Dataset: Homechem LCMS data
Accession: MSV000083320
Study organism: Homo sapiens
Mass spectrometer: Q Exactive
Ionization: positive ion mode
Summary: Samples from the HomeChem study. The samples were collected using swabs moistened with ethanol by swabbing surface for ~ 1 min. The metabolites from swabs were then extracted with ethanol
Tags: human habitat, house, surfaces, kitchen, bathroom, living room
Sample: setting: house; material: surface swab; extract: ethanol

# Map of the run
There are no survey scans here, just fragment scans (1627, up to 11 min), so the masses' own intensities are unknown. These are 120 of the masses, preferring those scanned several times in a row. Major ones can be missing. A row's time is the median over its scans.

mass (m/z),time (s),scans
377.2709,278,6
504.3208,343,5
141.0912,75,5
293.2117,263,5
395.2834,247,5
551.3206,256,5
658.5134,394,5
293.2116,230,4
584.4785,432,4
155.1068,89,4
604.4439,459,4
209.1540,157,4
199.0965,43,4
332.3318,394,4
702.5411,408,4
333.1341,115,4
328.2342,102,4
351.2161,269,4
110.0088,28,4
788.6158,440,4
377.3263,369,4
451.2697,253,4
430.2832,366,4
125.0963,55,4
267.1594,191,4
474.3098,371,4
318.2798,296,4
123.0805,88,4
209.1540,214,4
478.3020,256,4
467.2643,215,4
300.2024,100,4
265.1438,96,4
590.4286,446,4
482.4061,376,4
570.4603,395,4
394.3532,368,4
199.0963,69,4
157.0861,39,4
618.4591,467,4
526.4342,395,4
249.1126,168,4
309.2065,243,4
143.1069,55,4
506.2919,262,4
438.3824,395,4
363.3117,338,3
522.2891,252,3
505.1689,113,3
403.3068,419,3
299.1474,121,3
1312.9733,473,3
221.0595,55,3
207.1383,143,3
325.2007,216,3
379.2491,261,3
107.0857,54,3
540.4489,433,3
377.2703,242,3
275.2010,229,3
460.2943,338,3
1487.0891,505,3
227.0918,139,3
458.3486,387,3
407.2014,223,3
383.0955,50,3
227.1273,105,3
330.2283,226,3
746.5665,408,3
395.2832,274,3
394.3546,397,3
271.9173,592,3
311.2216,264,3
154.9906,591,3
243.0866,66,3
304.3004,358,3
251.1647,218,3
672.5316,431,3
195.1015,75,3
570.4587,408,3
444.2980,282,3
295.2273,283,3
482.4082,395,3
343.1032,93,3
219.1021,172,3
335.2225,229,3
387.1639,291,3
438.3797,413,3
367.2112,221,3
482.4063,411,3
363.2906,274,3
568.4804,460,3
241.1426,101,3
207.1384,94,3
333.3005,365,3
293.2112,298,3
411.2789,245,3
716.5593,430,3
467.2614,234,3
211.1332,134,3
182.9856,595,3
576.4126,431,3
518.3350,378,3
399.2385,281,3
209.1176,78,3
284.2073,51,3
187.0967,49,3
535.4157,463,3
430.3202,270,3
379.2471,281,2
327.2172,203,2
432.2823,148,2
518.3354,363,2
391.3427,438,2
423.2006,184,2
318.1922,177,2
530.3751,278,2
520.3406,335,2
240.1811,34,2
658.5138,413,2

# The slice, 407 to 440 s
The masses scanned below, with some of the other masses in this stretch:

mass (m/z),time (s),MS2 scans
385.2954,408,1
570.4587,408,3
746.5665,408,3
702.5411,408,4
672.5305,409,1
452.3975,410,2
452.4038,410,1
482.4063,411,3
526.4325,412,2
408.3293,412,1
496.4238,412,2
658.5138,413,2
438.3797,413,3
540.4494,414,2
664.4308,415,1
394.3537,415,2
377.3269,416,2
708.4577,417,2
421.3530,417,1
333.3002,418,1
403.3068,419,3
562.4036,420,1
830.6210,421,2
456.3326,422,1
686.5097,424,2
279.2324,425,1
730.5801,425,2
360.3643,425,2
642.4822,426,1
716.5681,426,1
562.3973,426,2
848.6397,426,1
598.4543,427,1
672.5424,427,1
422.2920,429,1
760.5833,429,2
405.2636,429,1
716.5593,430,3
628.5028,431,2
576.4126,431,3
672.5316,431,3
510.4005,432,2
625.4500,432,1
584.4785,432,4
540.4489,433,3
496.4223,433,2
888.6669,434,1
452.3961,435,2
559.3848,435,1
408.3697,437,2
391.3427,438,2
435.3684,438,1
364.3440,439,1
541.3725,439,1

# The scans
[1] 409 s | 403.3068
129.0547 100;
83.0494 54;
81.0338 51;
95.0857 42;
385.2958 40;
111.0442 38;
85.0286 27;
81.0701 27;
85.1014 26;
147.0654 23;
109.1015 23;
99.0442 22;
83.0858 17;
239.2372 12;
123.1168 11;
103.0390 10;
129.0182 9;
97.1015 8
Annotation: C22H43O6+; most likely C22H42O6 as [M+H]+. No structure assigned.
Candidates, with the chance of each: Span 40, CCCCCCCCCCCCCCCC(=O)OCC(O)C1OCC(O)C1O as [M+H]+: 28%; CCCCCCCCCCCCCCCC(=O)OC(CO)C(O)C(O)C(O)CO as [M+H-H2O]+: 18%; CCCCCCCCCCCCCCCC(=O)OC(C(O)CO)C(O)C(O)CO as [M+H-H2O]+: 18%; 2,3,4,5,6-pentahydroxyhexyl hexadecanoate, CCCCCCCCCCCCCCCC(=O)OCC(O)C(O)C(O)C(O)CO as [M+H-H2O]+: 10%; something else: 26%
Assigned peaks: 385.2958 C22H41O5+ (loss of H2O); 239.2372 C16H31O+; 147.0654 C6H11O4+; 129.0547 C6H9O3+; 129.0182 C5H5O4+; 123.1168 C9H15+; 111.0442 C6H7O2+; 109.1015 C8H13+; 103.0390 C4H7O3+; 99.0442 C5H7O2+; 97.1015 C7H13+; 95.0857 C7H11+; 85.1014 C6H13+; 85.0286 C4H5O2+; 83.0858 C6H11+; 83.0494 C5H7O+; 81.0701 C6H9+; 81.0338 C5H5O+

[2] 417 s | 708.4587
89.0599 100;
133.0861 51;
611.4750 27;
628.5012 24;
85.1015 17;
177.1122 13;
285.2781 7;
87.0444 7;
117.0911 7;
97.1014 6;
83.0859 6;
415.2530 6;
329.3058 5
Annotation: Tentatively CCCCCCCCCCCCCCOCCOCCOCCOCCOCCOCCOCCOCCOCCOS(=O)(=O)O or a related isomer (C32H66O13S, [M+NH4]+).
Assigned peaks: 611.4750 C32H67O10+ (loss of H3NO3S); 415.2530 C18H39O10+; 329.3058 C20H41O3+; 177.1122 C8H17O4+; 133.0861 C6H13O3+; 117.0911 C6H13O2+; 97.1014 C7H13+; 89.0599 C4H9O2+; 87.0444 C4H7O2+; 85.1015 C6H13+; 83.0859 C6H11+

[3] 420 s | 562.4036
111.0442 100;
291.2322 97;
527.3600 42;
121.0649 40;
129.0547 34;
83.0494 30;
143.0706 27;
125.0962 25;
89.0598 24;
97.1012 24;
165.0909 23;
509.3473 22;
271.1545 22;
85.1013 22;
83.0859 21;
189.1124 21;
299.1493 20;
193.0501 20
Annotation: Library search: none. No formula scored well. Low-mass fragments fit 143.0706 C7H11O3+, 129.0547 C6H9O3+, 125.0962 C8H13O+, 121.0649 C8H9O+, 111.0442 C6H7O2+, 97.1012 C7H13+, 89.0598 C4H9O2+, 85.1013 C6H13+, 83.0859 C6H11+, 83.0494 C5H7O+.

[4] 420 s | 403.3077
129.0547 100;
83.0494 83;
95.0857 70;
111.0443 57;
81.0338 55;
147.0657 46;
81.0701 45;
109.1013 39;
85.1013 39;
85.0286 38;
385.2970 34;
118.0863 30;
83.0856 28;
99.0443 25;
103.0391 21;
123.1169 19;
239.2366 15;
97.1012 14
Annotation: C22H43O6+; most likely C22H42O6 as [M+H]+. No structure assigned.
Candidates, with the chance of each: Span 40, CCCCCCCCCCCCCCCC(=O)OCC(O)C1OCC(O)C1O as [M+H]+: 28%; CCCCCCCCCCCCCCCC(=O)OC(CO)C(O)C(O)C(O)CO as [M+H-H2O]+: 18%; CCCCCCCCCCCCCCCC(=O)OC(C(O)CO)C(O)C(O)CO as [M+H-H2O]+: 18%; 2,3,4,5,6-pentahydroxyhexyl hexadecanoate, CCCCCCCCCCCCCCCC(=O)OCC(O)C(O)C(O)C(O)CO as [M+H-H2O]+: 10%; something else: 26%
Assigned peaks: 239.2366 C16H31O+; 147.0657 C6H11O4+; 129.0547 C6H9O3+; 123.1169 C9H15+; 111.0443 C6H7O2+; 109.1013 C8H13+; 103.0391 C4H7O3+; 99.0443 C5H7O2+; 97.1012 C7H13+; 95.0857 C7H11+; 85.1013 C6H13+; 85.0286 C4H5O2+; 83.0856 C6H11+; 83.0494 C5H7O+; 81.0701 C6H9+; 81.0338 C5H5O+

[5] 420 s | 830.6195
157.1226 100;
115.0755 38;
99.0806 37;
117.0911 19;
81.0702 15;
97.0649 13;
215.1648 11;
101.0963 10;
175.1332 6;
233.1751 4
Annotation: Ion formula probably C42H88NO14+.
Candidates for C42H84O14 [M+NH4]+, with the chance of each: C=CCOCC(C)OCC(C)OCC(C)OCC(C)OCC(C)OCC(C)OCC(C)OCC(C)OCC(C)OCC(C)OCC(C)OCC(C)OCC(C)O (in silico): 15%; something else: 85%
Assigned peaks: 233.1751 C12H25O4+; 215.1648 C12H23O3+; 175.1332 C9H19O3+; 157.1226 C9H17O2+; 117.0911 C6H13O2+; 115.0755 C6H11O2+; 101.0963 C6H13O+; 99.0806 C6H11O+; 97.0649 C6H9O+; 81.0702 C6H9+

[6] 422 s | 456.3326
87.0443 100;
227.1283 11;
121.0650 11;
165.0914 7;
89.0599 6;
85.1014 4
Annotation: Level 4: C25H46NO6+.
Assigned peaks: 227.1283 C12H19O4+; 165.0914 C10H13O2+; 121.0650 C8H9O+; 87.0443 C4H7O2+; 85.1014 C6H13+

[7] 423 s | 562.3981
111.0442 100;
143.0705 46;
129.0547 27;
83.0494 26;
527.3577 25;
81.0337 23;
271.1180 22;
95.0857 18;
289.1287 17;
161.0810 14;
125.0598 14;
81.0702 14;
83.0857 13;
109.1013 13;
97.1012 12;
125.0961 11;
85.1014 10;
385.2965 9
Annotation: C29H56NO9+; most likely C29H52O9 as [M+NH4]+. No structure assigned.
Assigned peaks: 527.3577 C29H51O8+ (loss of H2O + NH3); 385.2965 C22H41O5+; 289.1287 C13H21O7+; 271.1180 C13H19O6+; 161.0810 C7H13O4+; 143.0705 C7H11O3+; 129.0547 C6H9O3+; 125.0961 C8H13O+; 125.0598 C7H9O2+; 111.0442 C6H7O2+; 109.1013 C8H13+; 97.1012 C7H13+; 95.0857 C7H11+; 85.1014 C6H13+; 83.0857 C6H11+; 83.0494 C5H7O+; 81.0702 C6H9+; 81.0337 C5H5O+

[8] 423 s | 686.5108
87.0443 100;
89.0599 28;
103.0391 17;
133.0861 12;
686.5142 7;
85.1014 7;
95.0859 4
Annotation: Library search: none. No formula scored well. Low-mass fragments fit 133.0861 C6H13O3+, 103.0391 C4H7O3+, 89.0599 C4H9O2+, 87.0443 C4H7O2+, 85.1014 C6H13+.

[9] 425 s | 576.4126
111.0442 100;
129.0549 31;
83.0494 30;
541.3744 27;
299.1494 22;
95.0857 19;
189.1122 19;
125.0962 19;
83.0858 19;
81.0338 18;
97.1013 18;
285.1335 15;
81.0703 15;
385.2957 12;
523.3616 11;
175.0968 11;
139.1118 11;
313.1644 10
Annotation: Tentatively CCCCCCCCCCCCCCCCCC(=O)OC(CO)C1OCC(O)C1OC(=O)CCCCC(=O)O or a related isomer (C30H54O9, [M+NH4]+).
Assigned peaks: 541.3744 C30H53O8+ (loss of H2O + NH3); 385.2957 C22H41O5+; 313.1644 C16H25O6+; 299.1494 C15H23O6+; 285.1335 C14H21O6+; 189.1122 C9H17O4+; 175.0968 C8H15O4+; 139.1118 C9H15O+; 129.0549 C6H9O3+; 125.0962 C8H13O+; 111.0442 C6H7O2+; 97.1013 C7H13+; 95.0857 C7H11+; 83.0858 C6H11+; 83.0494 C5H7O+; 81.0703 C6H9+; 81.0338 C5H5O+

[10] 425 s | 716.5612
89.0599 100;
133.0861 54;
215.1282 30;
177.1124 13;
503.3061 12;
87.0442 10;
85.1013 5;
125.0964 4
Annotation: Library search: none. No formula scored well. Low-mass fragments fit 133.0861 C6H13O3+, 89.0599 C4H9O2+, 87.0442 C4H7O2+, 85.1013 C6H13+.

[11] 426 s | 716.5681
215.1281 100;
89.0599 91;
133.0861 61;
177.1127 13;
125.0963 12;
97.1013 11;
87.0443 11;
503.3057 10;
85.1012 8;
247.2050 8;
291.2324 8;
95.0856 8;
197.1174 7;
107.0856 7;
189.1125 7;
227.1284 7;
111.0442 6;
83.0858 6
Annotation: Ion formula probably C40H78NO9+. The call may need more than this one scan.
Assigned peaks: 291.2324 C19H31O2+; 247.2050 C17H27O+; 227.1284 C12H19O4+; 215.1281 C11H19O4+; 197.1174 C11H17O3+; 189.1125 C9H17O4+; 125.0963 C8H13O+; 111.0442 C6H7O2+; 107.0856 C8H11+; 97.1013 C7H13+; 95.0856 C7H11+; 87.0443 C4H7O2+; 85.1012 C6H13+; 83.0858 C6H11+

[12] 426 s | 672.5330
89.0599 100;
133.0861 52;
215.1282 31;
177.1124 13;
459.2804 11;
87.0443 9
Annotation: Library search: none. No formula scored well. Low-mass fragments fit 133.0861 C6H13O3+, 89.0599 C4H9O2+, 87.0443 C4H7O2+.

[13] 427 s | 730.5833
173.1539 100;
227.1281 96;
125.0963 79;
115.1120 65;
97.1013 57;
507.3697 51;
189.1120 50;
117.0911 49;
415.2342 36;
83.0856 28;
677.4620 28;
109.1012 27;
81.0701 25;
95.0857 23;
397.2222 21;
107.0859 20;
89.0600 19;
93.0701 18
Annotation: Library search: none. Formula candidates: C41H80NO9+, score 0.67. Top candidate: [M+H]+ of C41H79NO9. If C41H80NO9+: fragments: 397.2222 C21H33O7+, 227.1281 C12H19O4+, 189.1120 C9H17O4+, 173.1539 C10H21O2+, 125.0963 C8H13O+, 117.0911 C6H13O2+, 115.1120 C7H15O+, 109.1012 C8H13+, 107.0859 C8H11+, 97.1013 C7H13+, 95.0857 C7H11+, 93.0701 C7H9+, 83.0856 C6H11+, 81.0701 C6H9+.

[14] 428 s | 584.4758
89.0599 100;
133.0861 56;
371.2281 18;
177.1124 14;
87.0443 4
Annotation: Tentatively CCCCCCCCCCCCCCOCCOCCOCCOCCOCCOCCOCCOCCO or a related isomer (C30H62O9, [M+NH4]+). Class: Organooxygen compounds.
Assigned peaks: 371.2281 C16H35O9+; 177.1124 C8H17O4+; 133.0861 C6H13O3+; 89.0599 C4H9O2+; 87.0443 C4H7O2+

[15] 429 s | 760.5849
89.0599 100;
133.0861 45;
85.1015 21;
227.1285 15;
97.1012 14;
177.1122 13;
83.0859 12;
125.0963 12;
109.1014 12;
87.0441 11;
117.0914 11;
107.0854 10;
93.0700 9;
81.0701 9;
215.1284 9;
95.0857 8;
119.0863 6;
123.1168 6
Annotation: C42H83NO8P+; most likely C42H79O8P as [M+NH4]+. No structure assigned. This scan alone may not settle the call.
Candidates for C42H79O8P [M+NH4]+, with the chance of each: CCCCCCCCC=CCCCCCCCC(=O)OCC(COP(=O)(O)OCCC)OC(=O)CCCCCCCC=CCCCCCCCC: 11%; CCCCCCCCCC=CCCCCCCCC(=O)OCC(COP(=O)(O)OC)OC(=O)CCCCCCCC=CCCCCCCCCC: 6%; something else: 83%
Assigned peaks: 227.1285 C12H19O4+; 215.1284 C11H19O4+; 125.0963 C8H13O+; 123.1168 C9H15+; 119.0863 C9H11+; 117.0914 C6H13O2+; 109.1014 C8H13+; 107.0854 C8H11+; 97.1012 C7H13+; 95.0857 C7H11+; 93.0700 C7H9+; 87.0441 C4H7O2+; 85.1015 C6H13+; 83.0859 C6H11+; 81.0701 C6H9+

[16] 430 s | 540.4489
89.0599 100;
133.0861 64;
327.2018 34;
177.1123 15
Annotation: Tentatively CCCCCCCCCCCCCCOCCOCCOCCOCCOCCOCCOCCO or a related isomer (C28H58O8, [M+NH4]+). Class: Organooxygen compounds.
Assigned peaks: 327.2018 C14H31O8+

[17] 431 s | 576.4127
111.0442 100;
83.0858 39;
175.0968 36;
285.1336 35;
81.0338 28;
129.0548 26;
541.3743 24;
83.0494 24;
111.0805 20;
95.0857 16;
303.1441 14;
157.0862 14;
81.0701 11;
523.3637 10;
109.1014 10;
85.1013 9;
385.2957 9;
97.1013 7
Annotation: Tentatively CCCCCCCCCCCCCCCCCC(=O)OC(CO)C1OCC(O)C1OC(=O)CCCCC(=O)O or a related isomer (C30H54O9, [M+NH4]+).
Assigned peaks: 541.3743 C30H53O8+ (loss of H2O + NH3); 523.3637 C30H51O7+ (loss of 2 H2O + NH3); 385.2957 C22H41O5+; 303.1441 C14H23O7+; 285.1336 C14H21O6+; 175.0968 C8H15O4+; 157.0862 C8H13O3+; 129.0548 C6H9O3+; 111.0805 C7H11O+; 111.0442 C6H7O2+; 109.1014 C8H13+; 97.1013 C7H13+; 95.0857 C7H11+; 85.1013 C6H13+; 83.0858 C6H11+; 83.0494 C5H7O+; 81.0701 C6H9+; 81.0338 C5H5O+

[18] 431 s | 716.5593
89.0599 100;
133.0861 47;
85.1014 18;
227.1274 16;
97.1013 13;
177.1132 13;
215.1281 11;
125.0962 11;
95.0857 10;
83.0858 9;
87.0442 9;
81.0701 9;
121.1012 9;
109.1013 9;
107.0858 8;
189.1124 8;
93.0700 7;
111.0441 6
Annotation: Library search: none. No formula scored well. Low-mass fragments fit 133.0861 C6H13O3+, 125.0962 C8H13O+, 121.1012 C9H13+, 111.0441 C6H7O2+, 109.1013 C8H13+, 107.0858 C8H11+, 97.1013 C7H13+, 95.0857 C7H11+, 93.0700 C7H9+, 89.0599 C4H9O2+, 87.0442 C4H7O2+, 85.1014 C6H13+, 83.0858 C6H11+, 81.0701 C6H9+.

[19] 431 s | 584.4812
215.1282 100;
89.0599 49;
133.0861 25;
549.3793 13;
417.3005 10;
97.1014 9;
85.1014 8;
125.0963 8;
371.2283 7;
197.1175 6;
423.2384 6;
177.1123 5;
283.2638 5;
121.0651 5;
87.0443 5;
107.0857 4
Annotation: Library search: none. No formula scored well. Low-mass fragments fit 133.0861 C6H13O3+, 125.0963 C8H13O+, 97.1014 C7H13+, 89.0599 C4H9O2+, 85.1014 C6H13+.

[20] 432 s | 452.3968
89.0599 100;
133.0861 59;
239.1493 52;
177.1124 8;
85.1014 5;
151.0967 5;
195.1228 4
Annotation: [M+NH4]+ of C24H50O6; probably CCCCCCCCCCCCCCOCCOCCOCCOCCOCCO or a near isomer. Class: Organooxygen compounds.
Assigned peaks: 239.1493 C10H23O6+; 195.1228 C8H19O5+; 151.0967 C6H15O4+; 85.1014 C6H13+

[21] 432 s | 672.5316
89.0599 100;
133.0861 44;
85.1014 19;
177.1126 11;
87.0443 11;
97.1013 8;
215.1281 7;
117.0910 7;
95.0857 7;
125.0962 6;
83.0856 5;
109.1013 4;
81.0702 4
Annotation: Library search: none. No formula scored well. Low-mass fragments fit 133.0861 C6H13O3+, 125.0962 C8H13O+, 117.0910 C6H13O2+, 97.1013 C7H13+, 95.0857 C7H11+, 89.0599 C4H9O2+, 87.0443 C4H7O2+, 85.1014 C6H13+, 83.0856 C6H11+.

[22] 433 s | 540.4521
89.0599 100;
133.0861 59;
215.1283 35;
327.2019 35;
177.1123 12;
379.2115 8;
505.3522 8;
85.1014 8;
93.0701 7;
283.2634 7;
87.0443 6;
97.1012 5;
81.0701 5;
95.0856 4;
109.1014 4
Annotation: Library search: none. No formula scored well. Low-mass fragments fit 133.0861 C6H13O3+, 97.1012 C7H13+, 93.0701 C7H9+, 89.0599 C4H9O2+, 87.0443 C4H7O2+, 85.1014 C6H13+.

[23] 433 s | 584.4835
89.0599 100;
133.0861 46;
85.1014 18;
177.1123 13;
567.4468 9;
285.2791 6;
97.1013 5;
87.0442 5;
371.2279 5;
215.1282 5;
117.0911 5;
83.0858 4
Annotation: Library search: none. No formula scored well. Low-mass fragments fit 133.0861 C6H13O3+, 97.1013 C7H13+, 89.0599 C4H9O2+, 85.1014 C6H13+.

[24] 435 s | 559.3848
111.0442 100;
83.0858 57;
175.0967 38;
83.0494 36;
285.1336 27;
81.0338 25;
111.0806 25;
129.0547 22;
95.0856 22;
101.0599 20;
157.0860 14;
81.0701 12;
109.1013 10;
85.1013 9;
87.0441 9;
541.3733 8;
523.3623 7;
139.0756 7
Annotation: Appears at about the same time as scan 9, and together they fit one molecule, C30H54O9, as [M+NH4]+ there and [M+H]+ here. So this ion is probably C30H55O9+.
Assigned peaks: 541.3733 C30H53O8+ (loss of H2O); 523.3623 C30H51O7+ (loss of 2 H2O); 285.1336 C14H21O6+; 175.0967 C8H15O4+; 157.0860 C8H13O3+; 139.0756 C8H11O2+; 129.0547 C6H9O3+; 111.0806 C7H11O+; 111.0442 C6H7O2+; 109.1013 C8H13+; 101.0599 C5H9O2+; 95.0856 C7H11+; 87.0441 C4H7O2+; 85.1013 C6H13+; 83.0858 C6H11+; 83.0494 C5H7O+; 81.0701 C6H9+; 81.0338 C5H5O+

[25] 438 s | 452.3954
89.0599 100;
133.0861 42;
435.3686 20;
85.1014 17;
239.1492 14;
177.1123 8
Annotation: Tentatively CCCCCCCCCCCCCCOCCOCCOCCOCCOCCO or a related isomer (C24H50O6, [M+NH4]+). Class: Organooxygen compounds.
Assigned peaks: 435.3686 C24H51O6+ (loss of NH3); 239.1492 C10H23O6+; 85.1014 C6H13+

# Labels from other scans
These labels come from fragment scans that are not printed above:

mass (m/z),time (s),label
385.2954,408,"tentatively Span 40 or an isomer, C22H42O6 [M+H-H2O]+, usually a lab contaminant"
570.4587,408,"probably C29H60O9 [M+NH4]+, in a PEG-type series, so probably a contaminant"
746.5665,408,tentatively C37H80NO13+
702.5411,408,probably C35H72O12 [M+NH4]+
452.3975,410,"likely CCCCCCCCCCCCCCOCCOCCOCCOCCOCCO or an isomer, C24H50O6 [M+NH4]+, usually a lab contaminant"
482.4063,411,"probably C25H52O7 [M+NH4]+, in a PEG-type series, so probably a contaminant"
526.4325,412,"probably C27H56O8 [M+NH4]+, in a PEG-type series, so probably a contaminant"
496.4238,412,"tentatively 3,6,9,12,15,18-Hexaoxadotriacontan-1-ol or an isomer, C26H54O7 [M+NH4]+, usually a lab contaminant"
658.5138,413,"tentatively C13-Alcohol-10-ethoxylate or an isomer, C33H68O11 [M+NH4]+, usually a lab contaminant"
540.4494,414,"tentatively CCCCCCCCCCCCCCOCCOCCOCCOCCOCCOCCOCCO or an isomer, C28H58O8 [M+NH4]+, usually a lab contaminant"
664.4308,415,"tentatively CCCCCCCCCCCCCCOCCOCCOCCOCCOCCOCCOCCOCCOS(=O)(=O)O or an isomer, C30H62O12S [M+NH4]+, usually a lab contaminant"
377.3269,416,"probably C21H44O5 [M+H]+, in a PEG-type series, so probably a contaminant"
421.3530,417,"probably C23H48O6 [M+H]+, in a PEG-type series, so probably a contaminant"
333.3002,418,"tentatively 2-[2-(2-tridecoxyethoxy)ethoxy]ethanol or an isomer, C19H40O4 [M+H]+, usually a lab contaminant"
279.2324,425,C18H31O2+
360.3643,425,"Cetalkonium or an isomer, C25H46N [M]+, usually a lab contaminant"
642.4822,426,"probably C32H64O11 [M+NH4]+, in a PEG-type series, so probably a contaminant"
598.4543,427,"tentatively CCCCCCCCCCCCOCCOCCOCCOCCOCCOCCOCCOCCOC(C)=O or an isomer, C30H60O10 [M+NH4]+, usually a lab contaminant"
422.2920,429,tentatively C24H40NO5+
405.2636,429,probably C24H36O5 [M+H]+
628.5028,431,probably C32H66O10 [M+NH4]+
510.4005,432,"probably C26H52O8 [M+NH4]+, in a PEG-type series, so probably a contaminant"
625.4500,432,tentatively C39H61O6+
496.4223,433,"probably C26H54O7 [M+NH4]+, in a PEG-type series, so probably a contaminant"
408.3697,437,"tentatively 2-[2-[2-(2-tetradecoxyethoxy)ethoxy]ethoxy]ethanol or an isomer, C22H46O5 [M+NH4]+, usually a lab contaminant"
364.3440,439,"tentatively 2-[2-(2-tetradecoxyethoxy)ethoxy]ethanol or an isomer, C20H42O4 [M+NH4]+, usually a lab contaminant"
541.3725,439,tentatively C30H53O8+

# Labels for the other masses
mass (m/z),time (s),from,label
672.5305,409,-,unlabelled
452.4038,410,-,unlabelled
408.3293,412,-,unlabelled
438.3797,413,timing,"probably [M+NH4]+ of the molecule that gives 421.3530 (C23H48O6), in a PEG-type series, so probably a contaminant"
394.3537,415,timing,"probably [M+NH4]+ of the molecule that gives 377.3269 (C21H44O5), in a PEG-type series, so probably a contaminant"
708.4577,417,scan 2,"tentatively CCCCCCCCCCCCCCOCCOCCOCCOCCOCCOCCOCCOCCOCCOS(=O)(=O)O or an isomer, C32H66O13S [M+NH4]+, usually a lab contaminant"
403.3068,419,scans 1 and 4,probably C22H42O6 [M+H]+
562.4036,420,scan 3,unlabelled
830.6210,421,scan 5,tentatively C42H88NO14+
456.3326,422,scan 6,C25H46NO6+
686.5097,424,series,"probably an ethoxylated polymer, in a series with steps of C2H4O"
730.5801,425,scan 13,unlabelled
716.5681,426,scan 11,tentatively C40H78NO9+
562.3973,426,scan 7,probably C29H52O9 [M+NH4]+
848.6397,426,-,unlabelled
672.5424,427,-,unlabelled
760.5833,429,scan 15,probably C42H79O8P [M+NH4]+
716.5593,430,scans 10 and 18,unlabelled
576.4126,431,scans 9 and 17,"tentatively CCCCCCCCCCCCCCCCCC(=O)OC(CO)C1OCC(O)C1OC(=O)CCCCC(=O)O or an isomer, C30H54O9 [M+NH4]+"
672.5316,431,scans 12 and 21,unlabelled
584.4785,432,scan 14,"tentatively CCCCCCCCCCCCCCOCCOCCOCCOCCOCCOCCOCCOCCO or an isomer, C30H62O9 [M+NH4]+, usually a lab contaminant"
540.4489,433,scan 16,"tentatively CCCCCCCCCCCCCCOCCOCCOCCOCCOCCOCCOCCO or an isomer, C28H58O8 [M+NH4]+, usually a lab contaminant"
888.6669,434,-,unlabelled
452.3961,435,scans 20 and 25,"likely CCCCCCCCCCCCCCOCCOCCOCCOCCOCCO or an isomer, C24H50O6 [M+NH4]+, usually a lab contaminant"
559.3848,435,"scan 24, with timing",probably [M+H]+ of the molecule that gives 576.4126 (C30H54O9)
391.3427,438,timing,"probably [M+H]+ of the molecule that gives 408.3697 (C22H46O5), usually a lab contaminant"
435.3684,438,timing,"probably [M+H]+ of the molecule that gives 452.3961 (likely CCCCCCCCCCCCCCOCCOCCOCCOCCOCCO or an isomer), usually a lab contaminant"

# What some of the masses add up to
- At 416 s, 2 masses probably come from one molecule, C21H44O5, in a PEG-type series, so probably a contaminant: 377.3269 [M+H]+ and 394.3537 [M+NH4]+.
- At 417 s, 2 masses probably come from one molecule, C23H48O6, in a PEG-type series, so probably a contaminant: 421.3530 [M+H]+ and 438.3797 [M+NH4]+.
- At 431 s, 2 masses probably come from one molecule, tentatively CCCCCCCCCCCCCCCCCC(=O)OC(CO)C1OCC(O)C1OC(=O)CCCCC(=O)O or an isomer (C30H54O9): 576.4126 [M+NH4]+ and 559.3848 [M+H]+.
- At 435 s, 2 masses probably come from one molecule, likely CCCCCCCCCCCCCCOCCOCCOCCOCCOCCO or an isomer (C24H50O6), usually a lab contaminant: 452.3961 [M+NH4]+ and 435.3684 [M+H]+.
- At 437 s, 2 masses probably come from one molecule, tentatively 2-[2-[2-(2-tetradecoxyethoxy)ethoxy]ethoxy]ethanol or an isomer (C22H46O5), usually a lab contaminant: 408.3697 [M+NH4]+ and 391.3427 [M+H]+.